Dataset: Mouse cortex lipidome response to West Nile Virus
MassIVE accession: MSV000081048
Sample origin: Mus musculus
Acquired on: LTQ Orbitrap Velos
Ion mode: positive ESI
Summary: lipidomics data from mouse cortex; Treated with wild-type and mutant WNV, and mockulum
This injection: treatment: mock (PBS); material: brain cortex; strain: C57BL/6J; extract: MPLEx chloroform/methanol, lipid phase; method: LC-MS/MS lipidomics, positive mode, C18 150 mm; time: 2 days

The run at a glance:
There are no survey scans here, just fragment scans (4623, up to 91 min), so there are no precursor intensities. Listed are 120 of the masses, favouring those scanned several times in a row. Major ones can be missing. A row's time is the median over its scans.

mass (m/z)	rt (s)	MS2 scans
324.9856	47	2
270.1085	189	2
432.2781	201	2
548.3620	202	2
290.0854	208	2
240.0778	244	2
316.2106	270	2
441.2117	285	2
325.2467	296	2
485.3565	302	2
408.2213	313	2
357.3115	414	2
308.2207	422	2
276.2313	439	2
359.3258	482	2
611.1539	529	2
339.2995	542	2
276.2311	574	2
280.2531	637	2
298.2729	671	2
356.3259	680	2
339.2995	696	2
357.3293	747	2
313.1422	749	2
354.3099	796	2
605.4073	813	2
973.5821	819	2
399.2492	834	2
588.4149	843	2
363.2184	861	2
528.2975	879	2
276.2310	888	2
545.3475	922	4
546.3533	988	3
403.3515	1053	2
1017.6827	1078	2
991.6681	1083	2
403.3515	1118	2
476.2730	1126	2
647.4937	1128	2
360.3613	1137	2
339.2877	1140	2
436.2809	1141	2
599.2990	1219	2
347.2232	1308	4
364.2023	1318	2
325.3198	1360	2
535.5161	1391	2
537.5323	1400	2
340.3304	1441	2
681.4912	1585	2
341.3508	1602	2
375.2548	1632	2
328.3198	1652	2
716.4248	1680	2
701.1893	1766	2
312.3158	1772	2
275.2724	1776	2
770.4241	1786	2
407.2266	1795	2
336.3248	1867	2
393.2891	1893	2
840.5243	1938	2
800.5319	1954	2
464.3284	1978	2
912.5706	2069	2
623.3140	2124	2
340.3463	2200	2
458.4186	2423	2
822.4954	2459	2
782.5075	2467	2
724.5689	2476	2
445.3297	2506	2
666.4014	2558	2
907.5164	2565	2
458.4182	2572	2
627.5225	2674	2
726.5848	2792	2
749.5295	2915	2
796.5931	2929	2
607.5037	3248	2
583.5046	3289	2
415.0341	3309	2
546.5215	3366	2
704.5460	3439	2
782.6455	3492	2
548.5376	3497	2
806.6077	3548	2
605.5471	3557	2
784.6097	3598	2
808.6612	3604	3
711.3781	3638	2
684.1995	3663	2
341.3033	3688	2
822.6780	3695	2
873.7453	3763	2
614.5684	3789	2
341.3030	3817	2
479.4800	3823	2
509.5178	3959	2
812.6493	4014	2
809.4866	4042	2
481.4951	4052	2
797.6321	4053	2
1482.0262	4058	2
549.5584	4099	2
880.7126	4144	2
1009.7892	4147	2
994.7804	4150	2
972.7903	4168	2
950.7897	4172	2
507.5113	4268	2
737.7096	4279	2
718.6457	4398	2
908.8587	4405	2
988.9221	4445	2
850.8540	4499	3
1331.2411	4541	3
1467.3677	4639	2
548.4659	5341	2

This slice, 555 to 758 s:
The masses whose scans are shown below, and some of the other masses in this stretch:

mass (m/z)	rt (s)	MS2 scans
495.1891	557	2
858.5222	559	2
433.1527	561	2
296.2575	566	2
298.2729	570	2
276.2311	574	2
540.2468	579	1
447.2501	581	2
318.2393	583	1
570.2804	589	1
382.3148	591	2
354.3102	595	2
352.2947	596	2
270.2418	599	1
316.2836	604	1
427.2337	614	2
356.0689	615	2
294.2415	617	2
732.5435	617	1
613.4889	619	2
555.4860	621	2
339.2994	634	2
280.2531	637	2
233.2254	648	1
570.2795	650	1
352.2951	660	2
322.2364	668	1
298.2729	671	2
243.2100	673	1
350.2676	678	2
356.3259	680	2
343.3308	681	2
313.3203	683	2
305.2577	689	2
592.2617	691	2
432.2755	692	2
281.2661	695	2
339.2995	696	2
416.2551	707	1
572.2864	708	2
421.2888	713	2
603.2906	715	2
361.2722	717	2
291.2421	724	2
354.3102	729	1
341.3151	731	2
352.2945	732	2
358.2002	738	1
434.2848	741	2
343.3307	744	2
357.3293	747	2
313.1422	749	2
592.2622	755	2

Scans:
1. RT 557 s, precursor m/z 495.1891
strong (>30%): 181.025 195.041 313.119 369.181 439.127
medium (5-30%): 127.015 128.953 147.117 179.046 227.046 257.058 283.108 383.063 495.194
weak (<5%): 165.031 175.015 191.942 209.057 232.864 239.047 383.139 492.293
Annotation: Tentative formulas, best first: C21H37O9P2+, score 0.69. Top candidate: [M+H]+ of C21H36O9P2. Assuming C21H37O9P2+: assigned product ions: 439.127 C17H29O9P2+, 383.139 C15H29O7P2+, 383.063 C13H21O9P2+, 369.181 C19H30O5P+, 313.119 C15H22O5P+, 283.108 C14H20O4P+, 257.058 C11H14O5P+, 227.046 C10H12O4P+, 209.057 C7H14O5P+, 195.041 C6H12O5P+, 181.025 C5H10O5P+, 179.046 C6H12O4P+, 175.015 C6H8O4P+, 165.031 C5H10O4P+, 147.117 C11H15+, 127.015 C2H8O4P+. Losses from the precursor: C4H8 to 439.127.

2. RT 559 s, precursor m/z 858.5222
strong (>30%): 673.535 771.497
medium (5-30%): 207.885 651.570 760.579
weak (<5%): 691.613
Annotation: Likely formula C46H78NO10P ([M+Na]+, ion C46H78NNaO10P+). A better scan would help confirm this. (p = 0.91)

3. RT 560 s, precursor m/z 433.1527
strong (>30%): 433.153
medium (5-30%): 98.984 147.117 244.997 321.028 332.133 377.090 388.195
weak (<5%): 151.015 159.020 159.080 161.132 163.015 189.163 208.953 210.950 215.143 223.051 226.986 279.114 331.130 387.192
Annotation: Losses from the precursor: C4H8 to 377.090. Low-mass fragments fit 161.132 C12H17+, 147.117 C11H15+.

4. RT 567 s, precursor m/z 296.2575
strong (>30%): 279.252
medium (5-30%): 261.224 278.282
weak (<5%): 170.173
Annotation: Tentative composition C18H34NO2+. A better scan would help confirm this. Some main peaks are unassigned, so the spectrum may be mixed.

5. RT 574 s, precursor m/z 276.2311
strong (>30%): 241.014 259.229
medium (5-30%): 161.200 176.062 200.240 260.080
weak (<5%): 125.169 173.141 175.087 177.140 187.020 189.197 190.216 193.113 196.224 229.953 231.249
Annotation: [M+H]+ of C18H29NO; best candidate, uncertain: CC(C)(C)c1cc(C(C)(C)C)c(N=O)c(C(C)(C)C)c1. (p = 0.59).
Candidates for C18H29NO [M+H]+, with the chance of each:
  CC(C)(C)c1cc(C(C)(C)C)c(N=O)c(C(C)(C)C)c1, p=0.59
  none of these, p=0.41
Peaks:
  259.229 C18H29N+•

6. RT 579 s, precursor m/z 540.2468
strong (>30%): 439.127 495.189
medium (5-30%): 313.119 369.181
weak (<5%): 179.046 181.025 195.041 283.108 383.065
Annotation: Tentative formulas, best first: C23H44NO9P2+, score 0.26. Losses from the precursor: C2H7N to 495.189.

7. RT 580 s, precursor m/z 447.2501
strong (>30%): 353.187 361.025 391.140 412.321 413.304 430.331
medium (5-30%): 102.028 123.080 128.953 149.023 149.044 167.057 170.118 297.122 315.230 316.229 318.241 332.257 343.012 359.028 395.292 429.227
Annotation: Low-mass fragments fit 170.118 C9H16NO2+, 123.080 C8H11O+.

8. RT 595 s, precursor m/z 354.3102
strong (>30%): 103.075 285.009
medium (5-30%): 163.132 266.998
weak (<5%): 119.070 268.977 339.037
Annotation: Low-mass fragments fit 103.075 C5H11O2+.

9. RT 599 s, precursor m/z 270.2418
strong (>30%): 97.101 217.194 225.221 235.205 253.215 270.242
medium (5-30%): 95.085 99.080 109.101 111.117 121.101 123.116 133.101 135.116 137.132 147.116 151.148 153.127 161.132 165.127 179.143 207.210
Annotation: Composition C16H32NO2+; not identified further. (p = 0.99).
Peaks:
  95.085 C7H11+
  97.101 C7H13+
  99.080 C6H11O+
  109.101 C8H13+
  111.117 C8H15+
  121.101 C9H13+
  123.116 C9H15+
  133.101 C10H13+
  135.116 C10H15+
  137.132 C10H17+
  147.116 C11H15+
  151.148 C11H19+
  153.127 C10H17O+
  207.210 C15H27+ loss of CH5NO2
  217.194 C16H25+ loss of 2 H2O + NH3
  225.221 C15H29O+ loss of CH3NO
  235.205 C16H27O+ loss of H2O + NH3
  253.215 C16H29O2+ loss of NH3
  270.242 C16H32NO2+ (precursor)

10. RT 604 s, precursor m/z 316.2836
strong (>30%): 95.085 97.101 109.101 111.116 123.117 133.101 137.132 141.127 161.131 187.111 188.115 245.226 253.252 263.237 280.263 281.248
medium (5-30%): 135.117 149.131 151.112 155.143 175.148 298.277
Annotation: Composition C18H38NO3+; not identified further. (p = 1.00).
Peaks:
  95.085 C7H11+
  97.101 C7H13+
  109.101 C8H13+
  111.116 C8H15+
  123.117 C9H15+
  133.101 C10H13+
  135.117 C10H15+
  137.132 C10H17+
  141.127 C9H17O+
  151.112 C10H15O+
  155.143 C10H19O+
  245.226 C18H29+
  253.252 C17H33O+ loss of CH5NO2
  263.237 C18H31O+ loss of 2 H2O + NH3
  280.263 C18H34NO+ loss of 2 H2O
  281.248 C18H33O2+ loss of H2O + NH3

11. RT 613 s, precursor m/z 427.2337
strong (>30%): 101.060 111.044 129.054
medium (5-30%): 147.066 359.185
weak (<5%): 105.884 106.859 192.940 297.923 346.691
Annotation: Low-mass fragments fit 129.054 C6H9O3+, 111.044 C6H7O2+, 101.060 C5H9O2+.

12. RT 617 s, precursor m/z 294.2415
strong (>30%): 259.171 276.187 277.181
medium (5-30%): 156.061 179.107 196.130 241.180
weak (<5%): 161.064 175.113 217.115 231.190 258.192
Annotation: Composition C18H32NO2+; not identified further. A better scan would help confirm this. Some main peaks are unassigned, so the spectrum may be mixed.

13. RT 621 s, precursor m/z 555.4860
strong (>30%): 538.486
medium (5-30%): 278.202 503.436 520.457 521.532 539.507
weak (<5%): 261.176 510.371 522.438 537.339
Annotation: [M+H]+ of C36H62N2O2; a weak lead is N-[2-(5-hydroxy-1H-indol-3-yl)ethyl]hexacosanamide, CCCCCCCCCCCCCCCCCCCCCCCCCC(=O)NCCc1c[nH]c2ccc(O)cc12 or something close to it. A better scan would help confirm this. (p = 0.50).
Candidates for C36H62N2O2 [M+H]+, with the chance of each:
  N-[2-(5-hydroxy-1H-indol-3-yl)ethyl]hexacosanamide, CCCCCCCCCCCCCCCCCCCCCCCCCC(=O)NCCc1c[nH]c2ccc(O)cc12, p=0.31
  none of these, p=0.69
Peaks:
  278.202 C21H26+•
  503.436 C35H55N2+
  538.486 C36H62N2O+•

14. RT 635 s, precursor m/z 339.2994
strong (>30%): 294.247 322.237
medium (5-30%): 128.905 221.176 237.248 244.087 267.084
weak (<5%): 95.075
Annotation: Composition C20H39N2O2+; not identified further. A better scan would help confirm this. Some main peaks are unassigned, so the spectrum may be mixed.

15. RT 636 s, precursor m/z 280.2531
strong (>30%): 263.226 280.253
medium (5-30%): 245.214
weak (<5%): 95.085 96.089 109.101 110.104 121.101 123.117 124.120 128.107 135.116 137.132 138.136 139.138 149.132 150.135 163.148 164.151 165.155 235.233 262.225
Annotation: Unknown.

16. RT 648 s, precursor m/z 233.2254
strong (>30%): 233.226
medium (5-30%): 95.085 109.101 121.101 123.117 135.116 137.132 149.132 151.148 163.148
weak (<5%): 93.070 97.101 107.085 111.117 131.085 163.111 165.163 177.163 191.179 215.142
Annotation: Composition C17H29+; not identified further. (p = 1.00).
Peaks:
  93.070 C7H9+
  95.085 C7H11+
  97.101 C7H13+
  107.085 C8H11+
  109.101 C8H13+
  121.101 C9H13+
  123.117 C9H15+
  135.116 C10H15+ loss of C7H14
  137.132 C10H17+ loss of C7H12
  149.132 C11H17+ loss of C6H12
  151.148 C11H19+ loss of C6H10
  163.148 C12H19+ loss of C5H10
  165.163 C12H21+ loss of C5H8
  177.163 C13H21+ loss of C4H8
  191.179 C14H23+ loss of C3H6
  233.226 C17H29+ (precursor)

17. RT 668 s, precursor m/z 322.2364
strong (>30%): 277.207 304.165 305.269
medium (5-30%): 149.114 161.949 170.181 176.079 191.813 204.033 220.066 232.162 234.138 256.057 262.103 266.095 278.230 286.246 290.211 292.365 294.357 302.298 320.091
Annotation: Tentative composition C19H32NO3+. Some main peaks are unassigned, so the spectrum may be mixed.

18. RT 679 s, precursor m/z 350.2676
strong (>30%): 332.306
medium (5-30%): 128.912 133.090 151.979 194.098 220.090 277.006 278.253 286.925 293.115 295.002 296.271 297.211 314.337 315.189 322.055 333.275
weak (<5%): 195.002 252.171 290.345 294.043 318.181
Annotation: Tentative composition C21H36NO3+. Some main peaks are unassigned, so the spectrum may be mixed.

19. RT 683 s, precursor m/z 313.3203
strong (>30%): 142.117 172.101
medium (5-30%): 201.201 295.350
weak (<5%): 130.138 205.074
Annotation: Composition C19H41N2O+; not identified further. A better scan would help confirm this.

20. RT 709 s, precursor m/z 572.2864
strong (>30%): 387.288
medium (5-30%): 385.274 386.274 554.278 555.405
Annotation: Tentative composition C28H45NO9P+. What was isolated is the M+2 isotope of that ion. (p = 0.51)

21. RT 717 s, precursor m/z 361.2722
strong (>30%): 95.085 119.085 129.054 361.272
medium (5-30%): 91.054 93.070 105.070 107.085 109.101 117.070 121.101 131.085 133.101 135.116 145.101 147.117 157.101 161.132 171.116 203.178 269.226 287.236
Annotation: Composition C23H37O3+; not identified further. (p = 1.00).
Peaks:
  91.054 C7H7+
  93.070 C7H9+
  95.085 C7H11+
  105.070 C8H9+
  107.085 C8H11+
  109.101 C8H13+
  117.070 C9H9+
  119.085 C9H11+
  121.101 C9H13+
  129.054 C6H9O3+
  131.085 C10H11+
  133.101 C10H13+
  135.116 C10H15+
  145.101 C11H13+
  147.117 C11H15+
  157.101 C12H13+
  161.132 C12H17+
  171.116 C13H15+
  203.178 C15H23+
  269.226 C20H29+ loss of C3H8O3
  287.236 C20H31O+ loss of C3H6O2
  361.272 C23H37O3+ (precursor)

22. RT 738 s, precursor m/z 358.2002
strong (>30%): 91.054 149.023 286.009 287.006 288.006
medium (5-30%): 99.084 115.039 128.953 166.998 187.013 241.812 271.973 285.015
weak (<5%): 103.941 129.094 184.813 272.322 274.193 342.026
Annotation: Tentative composition C21H28NO4+. A better scan would help confirm this. Some main peaks are unassigned, so the spectrum may be mixed.

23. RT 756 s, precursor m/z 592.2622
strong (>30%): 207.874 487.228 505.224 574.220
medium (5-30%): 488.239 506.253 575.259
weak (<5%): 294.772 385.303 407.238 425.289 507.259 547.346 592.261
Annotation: Composition C28H44NNaO9P+; not identified further. A better scan would help confirm this.

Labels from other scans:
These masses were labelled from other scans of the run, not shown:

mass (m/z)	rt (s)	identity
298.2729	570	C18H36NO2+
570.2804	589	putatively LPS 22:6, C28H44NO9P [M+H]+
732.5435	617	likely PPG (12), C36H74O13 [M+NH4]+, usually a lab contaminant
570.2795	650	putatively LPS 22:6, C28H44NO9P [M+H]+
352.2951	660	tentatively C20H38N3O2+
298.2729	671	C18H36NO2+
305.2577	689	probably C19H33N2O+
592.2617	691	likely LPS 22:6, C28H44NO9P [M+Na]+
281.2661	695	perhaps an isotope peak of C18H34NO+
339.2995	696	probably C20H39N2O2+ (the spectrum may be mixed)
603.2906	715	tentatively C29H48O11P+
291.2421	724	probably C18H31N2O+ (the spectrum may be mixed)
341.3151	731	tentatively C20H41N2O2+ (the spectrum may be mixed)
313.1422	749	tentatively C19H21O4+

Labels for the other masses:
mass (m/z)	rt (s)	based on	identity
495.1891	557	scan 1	not assigned
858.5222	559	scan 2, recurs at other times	probably C46H78NO10P [M+Na]+ (perhaps background, or a peak's tail)
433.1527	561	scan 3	not assigned
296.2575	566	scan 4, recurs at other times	tentatively C18H34NO2+ (the spectrum may be mixed) (perhaps background, or a peak's tail)
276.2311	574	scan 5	tentatively CC(C)(C)c1cc(C(C)(C)C)c(N=O)c(C(C)(C)C)c1, C18H29NO [M+H]+, usually a lab contaminant
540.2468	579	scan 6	not assigned
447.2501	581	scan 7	not assigned
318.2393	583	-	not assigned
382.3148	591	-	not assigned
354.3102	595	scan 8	not assigned
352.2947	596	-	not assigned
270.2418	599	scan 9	C16H32NO2+
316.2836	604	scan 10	C18H38NO3+
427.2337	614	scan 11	not assigned
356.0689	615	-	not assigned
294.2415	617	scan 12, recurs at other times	probably C18H32NO2+ (the spectrum may be mixed) (perhaps background, or a peak's tail)
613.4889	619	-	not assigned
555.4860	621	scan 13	tentatively N-[2-(5-hydroxy-1H-indol-3-yl)ethyl]hexacosanamide or an isomer, C36H62N2O2 [M+H]+
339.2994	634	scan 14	probably C20H39N2O2+ (the spectrum may be mixed)
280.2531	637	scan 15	not assigned
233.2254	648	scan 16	C17H29+
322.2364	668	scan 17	tentatively C19H32NO3+ (the spectrum may be mixed)
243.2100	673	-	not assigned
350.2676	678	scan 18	tentatively C21H36NO3+ (the spectrum may be mixed)
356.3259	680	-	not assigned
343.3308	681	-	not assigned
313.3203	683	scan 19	probably C19H41N2O+
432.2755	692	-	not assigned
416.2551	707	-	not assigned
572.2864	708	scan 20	perhaps an isotope peak of C28H45NO9P+
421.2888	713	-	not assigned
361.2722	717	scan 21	C23H37O3+
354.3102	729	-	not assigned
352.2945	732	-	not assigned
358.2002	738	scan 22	tentatively C21H28NO4+ (the spectrum may be mixed)
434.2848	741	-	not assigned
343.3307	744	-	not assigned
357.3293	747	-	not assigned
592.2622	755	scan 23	probably C28H44NNaO9P+